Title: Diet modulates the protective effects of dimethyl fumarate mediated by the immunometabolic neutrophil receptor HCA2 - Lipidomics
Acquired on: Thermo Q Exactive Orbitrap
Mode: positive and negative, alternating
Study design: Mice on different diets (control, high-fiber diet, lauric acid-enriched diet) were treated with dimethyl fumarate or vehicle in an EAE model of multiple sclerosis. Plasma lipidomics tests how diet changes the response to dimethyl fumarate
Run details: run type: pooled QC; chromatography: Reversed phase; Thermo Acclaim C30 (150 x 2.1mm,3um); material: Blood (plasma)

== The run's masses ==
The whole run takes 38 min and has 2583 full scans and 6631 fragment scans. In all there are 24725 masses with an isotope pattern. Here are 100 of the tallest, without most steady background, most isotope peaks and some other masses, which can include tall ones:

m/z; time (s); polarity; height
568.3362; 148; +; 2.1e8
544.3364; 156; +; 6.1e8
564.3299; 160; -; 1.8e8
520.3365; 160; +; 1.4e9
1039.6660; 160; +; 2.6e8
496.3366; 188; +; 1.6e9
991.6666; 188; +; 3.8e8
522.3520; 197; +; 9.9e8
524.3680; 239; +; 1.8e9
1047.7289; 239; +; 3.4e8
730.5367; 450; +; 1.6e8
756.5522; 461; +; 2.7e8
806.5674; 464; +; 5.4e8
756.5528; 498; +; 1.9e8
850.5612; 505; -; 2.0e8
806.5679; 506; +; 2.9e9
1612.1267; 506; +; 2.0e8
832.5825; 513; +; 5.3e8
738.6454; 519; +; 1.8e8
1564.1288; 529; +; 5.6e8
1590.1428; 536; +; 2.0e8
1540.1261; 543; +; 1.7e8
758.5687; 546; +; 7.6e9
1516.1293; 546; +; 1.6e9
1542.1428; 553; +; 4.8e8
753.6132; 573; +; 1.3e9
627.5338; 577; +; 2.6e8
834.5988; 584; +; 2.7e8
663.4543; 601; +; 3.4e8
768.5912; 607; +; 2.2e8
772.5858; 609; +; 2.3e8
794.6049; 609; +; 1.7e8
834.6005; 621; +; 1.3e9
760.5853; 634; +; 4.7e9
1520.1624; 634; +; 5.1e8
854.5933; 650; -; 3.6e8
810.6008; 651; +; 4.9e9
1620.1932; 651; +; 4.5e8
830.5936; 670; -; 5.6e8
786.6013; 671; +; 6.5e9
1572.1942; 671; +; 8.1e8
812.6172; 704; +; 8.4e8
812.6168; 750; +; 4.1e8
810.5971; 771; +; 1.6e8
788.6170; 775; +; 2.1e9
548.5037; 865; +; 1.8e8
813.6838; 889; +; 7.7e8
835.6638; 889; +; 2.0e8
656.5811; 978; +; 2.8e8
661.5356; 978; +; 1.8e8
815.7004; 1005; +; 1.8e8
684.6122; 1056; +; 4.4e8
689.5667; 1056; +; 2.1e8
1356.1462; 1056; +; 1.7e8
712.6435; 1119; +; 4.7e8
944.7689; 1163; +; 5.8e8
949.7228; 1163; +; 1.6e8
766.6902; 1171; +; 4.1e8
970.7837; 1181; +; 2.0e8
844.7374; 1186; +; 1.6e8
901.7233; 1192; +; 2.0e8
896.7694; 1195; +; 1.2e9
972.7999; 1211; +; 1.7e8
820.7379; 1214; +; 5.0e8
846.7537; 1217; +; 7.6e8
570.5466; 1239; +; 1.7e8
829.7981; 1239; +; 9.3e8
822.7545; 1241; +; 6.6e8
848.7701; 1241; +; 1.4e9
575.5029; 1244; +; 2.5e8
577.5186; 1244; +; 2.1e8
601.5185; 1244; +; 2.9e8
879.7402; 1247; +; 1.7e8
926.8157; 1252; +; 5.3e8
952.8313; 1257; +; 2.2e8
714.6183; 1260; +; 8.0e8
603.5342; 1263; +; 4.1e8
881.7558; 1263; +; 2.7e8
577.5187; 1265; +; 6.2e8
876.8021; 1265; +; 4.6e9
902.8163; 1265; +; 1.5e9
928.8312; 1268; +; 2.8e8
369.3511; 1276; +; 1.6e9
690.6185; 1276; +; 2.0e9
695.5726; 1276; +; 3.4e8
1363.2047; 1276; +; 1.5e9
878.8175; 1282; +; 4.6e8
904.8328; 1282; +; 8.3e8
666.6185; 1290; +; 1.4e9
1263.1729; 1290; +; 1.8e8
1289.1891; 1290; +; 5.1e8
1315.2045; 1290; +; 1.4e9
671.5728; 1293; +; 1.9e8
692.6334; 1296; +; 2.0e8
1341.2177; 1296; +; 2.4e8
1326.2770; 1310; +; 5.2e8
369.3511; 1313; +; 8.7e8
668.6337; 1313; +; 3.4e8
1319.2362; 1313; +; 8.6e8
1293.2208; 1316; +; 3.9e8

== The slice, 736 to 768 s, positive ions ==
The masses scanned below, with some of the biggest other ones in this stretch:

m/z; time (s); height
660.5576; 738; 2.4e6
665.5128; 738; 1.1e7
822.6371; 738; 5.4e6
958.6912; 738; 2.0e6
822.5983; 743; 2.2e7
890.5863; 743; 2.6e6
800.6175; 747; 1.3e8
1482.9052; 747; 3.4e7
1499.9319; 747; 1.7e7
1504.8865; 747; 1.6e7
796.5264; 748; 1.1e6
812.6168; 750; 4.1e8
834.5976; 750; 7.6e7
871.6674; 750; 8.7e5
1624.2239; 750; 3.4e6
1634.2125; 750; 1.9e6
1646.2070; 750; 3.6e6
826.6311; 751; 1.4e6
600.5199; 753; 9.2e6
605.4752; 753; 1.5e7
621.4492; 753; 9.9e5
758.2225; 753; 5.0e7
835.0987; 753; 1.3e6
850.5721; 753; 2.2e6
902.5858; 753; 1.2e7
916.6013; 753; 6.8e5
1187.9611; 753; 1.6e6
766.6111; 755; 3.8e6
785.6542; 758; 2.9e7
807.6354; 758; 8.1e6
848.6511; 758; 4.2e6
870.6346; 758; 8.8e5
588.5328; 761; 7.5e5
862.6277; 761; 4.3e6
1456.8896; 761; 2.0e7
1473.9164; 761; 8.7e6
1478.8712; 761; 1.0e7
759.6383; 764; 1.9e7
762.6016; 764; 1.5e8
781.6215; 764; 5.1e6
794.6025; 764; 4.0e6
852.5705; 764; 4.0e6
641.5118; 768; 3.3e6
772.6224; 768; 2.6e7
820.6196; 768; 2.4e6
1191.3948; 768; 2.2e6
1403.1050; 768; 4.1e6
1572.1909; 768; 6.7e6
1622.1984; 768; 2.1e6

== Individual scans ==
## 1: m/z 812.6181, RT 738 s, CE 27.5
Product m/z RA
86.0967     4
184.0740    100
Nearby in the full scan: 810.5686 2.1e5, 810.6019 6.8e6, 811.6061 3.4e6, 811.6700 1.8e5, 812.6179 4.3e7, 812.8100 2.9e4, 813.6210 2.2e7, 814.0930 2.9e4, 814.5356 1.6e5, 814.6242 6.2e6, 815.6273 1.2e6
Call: [M+H]+ of PC 38:3, C46H86NO8P. Confidence 0.96.
Peaks: m/z 86.0967 C5H12N+; m/z 184.0740 C5H15NO4P+

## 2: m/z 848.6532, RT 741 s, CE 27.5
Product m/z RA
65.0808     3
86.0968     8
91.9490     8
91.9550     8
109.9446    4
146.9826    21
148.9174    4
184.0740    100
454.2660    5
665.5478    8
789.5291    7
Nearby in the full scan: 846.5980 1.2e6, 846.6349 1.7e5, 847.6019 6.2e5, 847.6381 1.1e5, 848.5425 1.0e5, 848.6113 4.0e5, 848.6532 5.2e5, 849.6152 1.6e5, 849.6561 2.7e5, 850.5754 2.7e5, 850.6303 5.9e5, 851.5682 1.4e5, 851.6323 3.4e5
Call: Ion C50H91NO7P+, likely [M+H]+ of C50H90NO7P; structure open. This scan alone may not settle the call. Confidence 0.82.
Peaks: m/z 86.0968 C5H12N+; m/z 184.0740 C5H15NO4P+

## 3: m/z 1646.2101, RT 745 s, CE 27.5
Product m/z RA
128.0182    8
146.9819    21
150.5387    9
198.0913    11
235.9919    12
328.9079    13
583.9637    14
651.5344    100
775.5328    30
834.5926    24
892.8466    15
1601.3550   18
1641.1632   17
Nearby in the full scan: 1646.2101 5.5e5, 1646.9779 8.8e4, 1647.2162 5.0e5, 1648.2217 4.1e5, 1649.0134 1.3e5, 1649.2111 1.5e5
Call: Elutes with scan 1, and the two masses fit one molecule, C46H86NO8P, as [M+H]+ there and [2M+Na]+ here. The ion is then C92H172N2NaO16P2+.

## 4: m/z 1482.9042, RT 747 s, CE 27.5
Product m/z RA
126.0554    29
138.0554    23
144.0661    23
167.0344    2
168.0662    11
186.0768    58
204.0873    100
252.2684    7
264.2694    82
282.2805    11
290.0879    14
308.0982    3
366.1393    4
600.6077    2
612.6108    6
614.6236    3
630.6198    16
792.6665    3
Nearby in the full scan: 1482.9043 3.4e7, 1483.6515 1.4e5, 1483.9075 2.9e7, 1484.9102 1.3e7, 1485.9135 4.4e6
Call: Ion C73H132N3O27+, likely [M+H]+ of C73H131N3O27; structure open. Confidence 0.75.
Peaks: m/z 126.0554 C6H8NO2+; m/z 138.0554 C7H8NO2+; m/z 144.0661 C6H10NO3+; m/z 168.0662 C8H10NO3+; m/z 186.0768 C8H12NO4+; m/z 204.0873 C8H14NO5+; m/z 252.2684 C17H34N+; m/z 264.2694 C18H34N+; m/z 282.2805 C18H36NO+; m/z 290.0879 C11H16NO8+
Ranked candidates for C73H131N3O27 [M+H]+: CCCCCCCCC=CCCCCCCCCCCCCCC(=O)NC(COC1OC(CO)C(OC2OC(CO)C(OC3OC(CO)C(O)C(O)C3NC(C)=O)C(OC3(C(=O)O)CC(O)C(NC(=O)CO)C(C(O)C(O)CO)O3)C2O)C(O)C1O)C(O)C=CCCCCCCCCCCCCC, p=0.10; something else, p=0.90

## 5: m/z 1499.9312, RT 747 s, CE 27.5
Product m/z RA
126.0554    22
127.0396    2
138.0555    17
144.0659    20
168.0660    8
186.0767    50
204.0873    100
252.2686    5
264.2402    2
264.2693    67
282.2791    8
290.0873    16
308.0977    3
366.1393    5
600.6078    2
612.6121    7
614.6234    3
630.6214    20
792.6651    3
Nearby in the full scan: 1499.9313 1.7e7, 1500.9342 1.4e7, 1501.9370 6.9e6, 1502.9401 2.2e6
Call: Elutes with scan 4, and the two masses fit one molecule, C73H131N3O27, as [M+H]+ there and [M+NH4]+ here. That would make the ion C73H135N4O27+.
Peaks: m/z 126.0554 C6H8NO2+; m/z 138.0555 C7H8NO2+; m/z 144.0659 C6H10NO3+; m/z 168.0660 C8H10NO3+; m/z 186.0767 C8H12NO4+; m/z 204.0873 C8H14NO5+; m/z 252.2686 C17H34N+; m/z 264.2693 C18H34N+; m/z 282.2791 C18H36NO+; m/z 290.0873 C11H16NO8+

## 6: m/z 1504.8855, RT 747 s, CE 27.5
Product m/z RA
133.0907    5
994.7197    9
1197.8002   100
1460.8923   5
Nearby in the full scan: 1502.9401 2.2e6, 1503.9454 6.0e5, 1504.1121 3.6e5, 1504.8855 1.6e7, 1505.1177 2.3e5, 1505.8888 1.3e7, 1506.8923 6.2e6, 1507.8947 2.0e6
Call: Elutes with scan 4, and the two masses fit one molecule, C73H131N3O27, as [M+H]+ there and [M+Na]+ here. So this ion is probably C73H131N3NaO27+.

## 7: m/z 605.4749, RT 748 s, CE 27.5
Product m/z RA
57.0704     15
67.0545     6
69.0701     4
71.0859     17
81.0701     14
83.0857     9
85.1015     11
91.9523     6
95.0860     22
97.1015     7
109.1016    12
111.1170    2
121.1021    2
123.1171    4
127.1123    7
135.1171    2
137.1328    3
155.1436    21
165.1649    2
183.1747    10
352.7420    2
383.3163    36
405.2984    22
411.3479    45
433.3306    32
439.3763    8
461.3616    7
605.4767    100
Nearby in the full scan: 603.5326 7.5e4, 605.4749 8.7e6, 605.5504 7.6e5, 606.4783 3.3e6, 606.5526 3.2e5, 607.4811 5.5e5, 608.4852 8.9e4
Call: Tentative composition C35H66NaO6+.
Peaks: m/z 57.0704 C4H9+; m/z 67.0545 C5H7+; m/z 69.0701 C5H9+; m/z 71.0859 C5H11+; m/z 81.0701 C6H9+; m/z 83.0857 C6H11+; m/z 85.1015 C6H13+; m/z 95.0860 C7H11+; m/z 97.1015 C7H13+; m/z 109.1016 C8H13+; m/z 111.1170 C8H15+; m/z 121.1021 C9H13+; m/z 123.1171 C9H15+; m/z 127.1123 C8H15O+; m/z 135.1171 C10H15+; m/z 137.1328 C10H17+; m/z 155.1436 C10H19O+; m/z 165.1649 C12H21+; m/z 183.1747 C12H23O+; m/z 405.2984 C23H42NaO4+; m/z 433.3306 C25H46NaO4+; m/z 461.3616 C27H50NaO4+; m/z 605.4767 C35H66NaO6+ (precursor)

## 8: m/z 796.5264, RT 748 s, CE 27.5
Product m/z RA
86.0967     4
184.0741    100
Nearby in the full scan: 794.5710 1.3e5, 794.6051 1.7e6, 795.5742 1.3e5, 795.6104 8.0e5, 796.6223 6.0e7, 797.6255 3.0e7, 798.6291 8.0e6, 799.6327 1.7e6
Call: Probably PC 34:2, C42H80NO8P, as [M+K]+. Another ion of the same compound would help confirm this. Confidence 0.85. The spectrum may be mixed.

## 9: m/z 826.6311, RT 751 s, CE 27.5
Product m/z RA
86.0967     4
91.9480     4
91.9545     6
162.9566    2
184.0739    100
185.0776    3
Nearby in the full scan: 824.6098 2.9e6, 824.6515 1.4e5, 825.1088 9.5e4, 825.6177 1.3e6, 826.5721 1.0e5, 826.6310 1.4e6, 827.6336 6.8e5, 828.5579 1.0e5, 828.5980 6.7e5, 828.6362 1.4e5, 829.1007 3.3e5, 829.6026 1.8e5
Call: Tentative composition C47H89NO8P+. Confidence 0.87. Likely class: Glycerophospholipids.
Peaks: m/z 86.0967 C5H12N+; m/z 184.0739 C5H15NO4P+

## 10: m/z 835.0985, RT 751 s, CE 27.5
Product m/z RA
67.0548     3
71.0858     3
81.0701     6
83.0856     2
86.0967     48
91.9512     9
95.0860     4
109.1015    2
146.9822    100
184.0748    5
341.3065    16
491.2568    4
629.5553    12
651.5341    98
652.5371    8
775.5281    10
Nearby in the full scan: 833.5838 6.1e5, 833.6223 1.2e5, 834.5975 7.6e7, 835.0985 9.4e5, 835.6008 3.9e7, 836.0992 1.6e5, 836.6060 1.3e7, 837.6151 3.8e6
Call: Low-mass fragments fit 86.0967 C5H12N+, 81.0701 C6H9+. Formula: undetermined. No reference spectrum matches.

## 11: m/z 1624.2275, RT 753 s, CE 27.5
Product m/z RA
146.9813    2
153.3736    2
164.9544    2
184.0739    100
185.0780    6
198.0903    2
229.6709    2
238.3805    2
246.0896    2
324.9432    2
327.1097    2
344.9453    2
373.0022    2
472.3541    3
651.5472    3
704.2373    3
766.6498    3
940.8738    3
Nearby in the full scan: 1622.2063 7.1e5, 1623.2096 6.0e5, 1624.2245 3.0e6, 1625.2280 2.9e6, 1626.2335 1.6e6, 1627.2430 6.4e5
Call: This mass peaks at the same time as that of scan 1, and the two masses fit one molecule, C46H86NO8P, as [M+H]+ there and [2M+H]+ here. Probably PC 38:3, C46H86NO8P, as [2M+H]+. Another ion of the same compound would help confirm this. Confidence 0.85.
Peaks: m/z 184.0739 C5H15NO4P+

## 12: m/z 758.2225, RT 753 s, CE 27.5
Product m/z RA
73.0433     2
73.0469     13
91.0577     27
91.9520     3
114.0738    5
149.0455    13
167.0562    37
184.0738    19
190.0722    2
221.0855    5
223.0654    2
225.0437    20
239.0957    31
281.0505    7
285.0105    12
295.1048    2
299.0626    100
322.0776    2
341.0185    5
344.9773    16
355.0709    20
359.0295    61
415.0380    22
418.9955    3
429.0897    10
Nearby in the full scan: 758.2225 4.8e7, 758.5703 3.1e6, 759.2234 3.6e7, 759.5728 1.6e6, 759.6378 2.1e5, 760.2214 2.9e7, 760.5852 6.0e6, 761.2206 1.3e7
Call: Likely siloxane background ion. Confidence 0.95.

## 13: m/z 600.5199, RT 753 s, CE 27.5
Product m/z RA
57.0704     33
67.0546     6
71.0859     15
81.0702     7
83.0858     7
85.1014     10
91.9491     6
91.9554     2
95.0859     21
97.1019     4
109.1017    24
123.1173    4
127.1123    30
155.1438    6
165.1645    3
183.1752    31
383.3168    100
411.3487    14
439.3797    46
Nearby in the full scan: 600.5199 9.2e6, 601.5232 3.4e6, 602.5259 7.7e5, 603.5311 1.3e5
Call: Comes out with scan 7, and together they fit one molecule, C35H66O6, as [M+Na]+ there and [M+NH4]+ here. [M+NH4]+ of TG 32:0, C35H66O6 (rule-based lipid annotation). Sum composition; the individual chains are not resolved.
Peaks: m/z 57.0704 C4H9+; m/z 67.0546 C5H7+; m/z 71.0859 C5H11+; m/z 81.0702 C6H9+; m/z 83.0858 C6H11+; m/z 85.1014 C6H13+; m/z 95.0859 C7H11+; m/z 109.1017 C8H13+; m/z 127.1123 C8H15O+; m/z 155.1438 C10H19O+; m/z 183.1752 C12H23O+; m/z 383.3168 C23H43O4+; m/z 411.3487 C25H47O4+; m/z 439.3797 C27H51O4+

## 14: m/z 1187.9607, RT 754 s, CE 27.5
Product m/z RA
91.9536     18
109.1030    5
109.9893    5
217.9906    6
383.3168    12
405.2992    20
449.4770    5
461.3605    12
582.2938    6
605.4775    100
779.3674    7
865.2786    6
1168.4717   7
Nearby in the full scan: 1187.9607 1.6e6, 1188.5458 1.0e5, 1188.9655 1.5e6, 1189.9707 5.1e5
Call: Appears at about the same time as scan 13, and the two masses fit one molecule, C35H66O6, as [M+NH4]+ there and [2M+Na]+ here. That would make the ion C70H132NaO12+.

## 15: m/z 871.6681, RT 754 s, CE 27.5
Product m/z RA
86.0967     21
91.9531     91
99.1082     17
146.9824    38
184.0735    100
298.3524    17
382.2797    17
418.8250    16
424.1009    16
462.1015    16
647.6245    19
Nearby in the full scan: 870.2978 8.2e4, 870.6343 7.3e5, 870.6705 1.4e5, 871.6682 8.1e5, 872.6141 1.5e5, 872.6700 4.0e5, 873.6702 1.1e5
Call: Tentatively the lipid SM 47:8;O2 (C52H91N2O6P, [M+H]+).

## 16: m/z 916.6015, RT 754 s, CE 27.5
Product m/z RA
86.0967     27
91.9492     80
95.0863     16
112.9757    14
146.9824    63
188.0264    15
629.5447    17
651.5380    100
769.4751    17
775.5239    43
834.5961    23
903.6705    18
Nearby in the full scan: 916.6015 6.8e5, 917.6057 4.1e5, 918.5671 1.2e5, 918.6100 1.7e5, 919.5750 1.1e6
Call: Tentative composition C50H88NNaO10P+. Another ion of the same compound would help confirm this. Confidence 0.69.
Peaks: m/z 86.0967 C5H12N+; m/z 95.0863 C7H11+; m/z 146.9824 C2H5NaO4P+; m/z 834.5961 C46H86NNaO8P+ (C4H2O2 lost)

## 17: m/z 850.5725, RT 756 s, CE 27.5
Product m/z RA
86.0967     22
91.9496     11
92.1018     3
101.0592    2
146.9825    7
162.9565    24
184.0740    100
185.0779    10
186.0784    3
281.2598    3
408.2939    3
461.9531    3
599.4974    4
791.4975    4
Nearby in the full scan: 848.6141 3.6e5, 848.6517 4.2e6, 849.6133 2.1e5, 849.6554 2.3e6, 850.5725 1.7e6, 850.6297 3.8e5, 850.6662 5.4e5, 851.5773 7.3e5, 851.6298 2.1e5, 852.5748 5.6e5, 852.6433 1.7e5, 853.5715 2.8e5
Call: This mass peaks at the same time as that of scan 1, and the two masses fit one molecule, C46H86NO8P, as [M+H]+ there and [M+K]+ here. Probably PC 38:3, C46H86NO8P, as [M+K]+. Another ion of the same compound would help confirm this. Confidence 0.88.
Peaks: m/z 86.0967 C5H12N+; m/z 162.9565 C2H5KO4P+

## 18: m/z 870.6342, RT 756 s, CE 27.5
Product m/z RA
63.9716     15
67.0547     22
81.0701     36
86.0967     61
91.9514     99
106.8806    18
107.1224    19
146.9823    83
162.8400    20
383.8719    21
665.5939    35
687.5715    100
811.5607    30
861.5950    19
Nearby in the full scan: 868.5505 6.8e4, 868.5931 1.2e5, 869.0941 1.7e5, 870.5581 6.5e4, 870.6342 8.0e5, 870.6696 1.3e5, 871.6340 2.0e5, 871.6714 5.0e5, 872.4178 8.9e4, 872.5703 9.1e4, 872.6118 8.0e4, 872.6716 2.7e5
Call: This mass peaks at the same time as that of scan 2, and together they fit one molecule, C50H90NO7P, as [M+H]+ there and [M+Na]+ here. Tentatively the lipid PC O-42:6 (C50H90NO7P, [M+Na]+). Confidence 0.55.
Peaks: m/z 67.0547 C5H7+; m/z 81.0701 C6H9+; m/z 86.0967 C5H12N+; m/z 146.9823 C2H5NaO4P+; m/z 811.5607 C47H81NaO7P+ (C3H9N lost)

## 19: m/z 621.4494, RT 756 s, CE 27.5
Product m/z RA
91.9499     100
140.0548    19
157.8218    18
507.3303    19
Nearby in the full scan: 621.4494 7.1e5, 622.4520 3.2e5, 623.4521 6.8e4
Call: Comes out with scan 13, and the two masses fit one molecule, C35H66O6, as [M+NH4]+ there and [M+K]+ here. That would make the ion C35H66KO6+.

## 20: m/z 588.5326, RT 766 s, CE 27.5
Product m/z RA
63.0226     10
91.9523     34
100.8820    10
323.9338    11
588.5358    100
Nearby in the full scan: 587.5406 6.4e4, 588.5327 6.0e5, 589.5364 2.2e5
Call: Likely inorganic or metal-containing ion. Confidence 0.65.

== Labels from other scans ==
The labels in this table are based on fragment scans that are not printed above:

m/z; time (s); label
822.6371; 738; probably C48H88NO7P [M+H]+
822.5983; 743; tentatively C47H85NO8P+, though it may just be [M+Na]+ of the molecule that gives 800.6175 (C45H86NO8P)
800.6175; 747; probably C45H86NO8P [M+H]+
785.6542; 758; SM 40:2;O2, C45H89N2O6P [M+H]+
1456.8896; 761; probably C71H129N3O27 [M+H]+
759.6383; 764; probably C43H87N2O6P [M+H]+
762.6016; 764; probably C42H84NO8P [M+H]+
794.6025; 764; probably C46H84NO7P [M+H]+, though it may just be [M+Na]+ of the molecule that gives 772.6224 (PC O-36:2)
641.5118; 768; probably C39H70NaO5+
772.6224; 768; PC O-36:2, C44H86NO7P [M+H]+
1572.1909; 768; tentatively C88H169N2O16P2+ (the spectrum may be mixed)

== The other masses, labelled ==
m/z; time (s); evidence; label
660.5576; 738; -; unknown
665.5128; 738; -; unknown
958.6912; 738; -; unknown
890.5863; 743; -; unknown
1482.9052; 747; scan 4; probably C73H131N3O27 [M+H]+
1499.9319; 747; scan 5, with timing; probably [M+NH4]+ of the molecule that gives 1482.9052 (C73H131N3O27)
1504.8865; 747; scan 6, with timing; probably [M+Na]+ of the molecule that gives 1482.9052 (C73H131N3O27)
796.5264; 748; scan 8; likely PC 34:2, C42H80NO8P [M+K]+ (the spectrum may be mixed)
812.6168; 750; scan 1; PC 38:3, C46H86NO8P [M+H]+
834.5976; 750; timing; probably [M+Na]+ of the molecule that gives 812.6168 (PC 38:3)
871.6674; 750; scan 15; tentatively SM 47:8;O2, C52H91N2O6P [M+H]+
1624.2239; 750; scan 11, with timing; probably [2M+H]+ of the molecule that gives 812.6168 (PC 38:3)
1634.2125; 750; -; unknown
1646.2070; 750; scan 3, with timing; probably [2M+Na]+ of the molecule that gives 812.6168 (PC 38:3)
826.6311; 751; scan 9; tentatively C47H89NO8P+
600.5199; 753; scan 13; TG 32:0, C35H66O6 [M+NH4]+
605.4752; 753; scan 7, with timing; probably [M+Na]+ of the molecule that gives 600.5199 (TG 32:0)
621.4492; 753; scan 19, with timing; probably [M+K]+ of the molecule that gives 600.5199 (TG 32:0)
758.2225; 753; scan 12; probably a siloxane background ion
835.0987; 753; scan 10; unknown
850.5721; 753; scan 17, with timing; probably [M+K]+ of the molecule that gives 812.6168 (PC 38:3)
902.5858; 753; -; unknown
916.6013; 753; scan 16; tentatively C50H88NNaO10P+
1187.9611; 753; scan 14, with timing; probably [2M+Na]+ of the molecule that gives 600.5199 (TG 32:0)
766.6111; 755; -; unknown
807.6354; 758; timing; probably [M+Na]+ of the molecule that gives 785.6542 (SM 40:2;O2)
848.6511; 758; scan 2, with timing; probably [M+H]+ of the molecule that gives 870.6346 (tentatively PC O-42:6)
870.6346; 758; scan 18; tentatively PC O-42:6, C50H90NO7P [M+Na]+
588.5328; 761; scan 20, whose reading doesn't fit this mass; unknown
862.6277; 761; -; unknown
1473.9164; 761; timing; probably [M+NH4]+ of the molecule that gives 1456.8896 (C71H129N3O27)
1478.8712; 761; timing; probably [M+Na]+ of the molecule that gives 1456.8896 (C71H129N3O27)
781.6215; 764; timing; probably [M+Na]+ of the molecule that gives 759.6383 (C43H87N2O6P)
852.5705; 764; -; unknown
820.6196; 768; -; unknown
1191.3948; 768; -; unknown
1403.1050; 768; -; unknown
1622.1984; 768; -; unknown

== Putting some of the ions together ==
- At 747 s, 3 masses probably come from one molecule, C73H131N3O27: 1482.9052 [M+H]+, 1504.8865 [M+Na]+ and 1499.9319 [M+NH4]+.
- At 750 s, 5 masses probably come from one molecule, PC 38:3 (C46H86NO8P): 812.6168 [M+H]+, 834.5976 [M+Na]+, 850.5721 [M+K]+, 1624.2239 [2M+H]+ and 1646.2070 [2M+Na]+.
- At 753 s, 4 masses probably come from one molecule, TG 32:0 (C35H66O6): 600.5199 [M+NH4]+, 605.4752 [M+Na]+, 621.4492 [M+K]+ and 1187.9611 [2M+Na]+.
- At 758 s, 2 masses probably come from one molecule, SM 40:2;O2 (C45H89N2O6P): 785.6542 [M+H]+ and 807.6354 [M+Na]+.
- At 758 s, 2 masses probably come from one molecule, tentatively PC O-42:6 (C50H90NO7P): 870.6346 [M+Na]+ and 848.6511 [M+H]+.
- At 761 s, 3 masses probably come from one molecule, C71H129N3O27: 1456.8896 [M+H]+, 1478.8712 [M+Na]+ and 1473.9164 [M+NH4]+.
- At 764 s, 2 masses probably come from one molecule, C43H87N2O6P: 759.6383 [M+H]+ and 781.6215 [M+Na]+.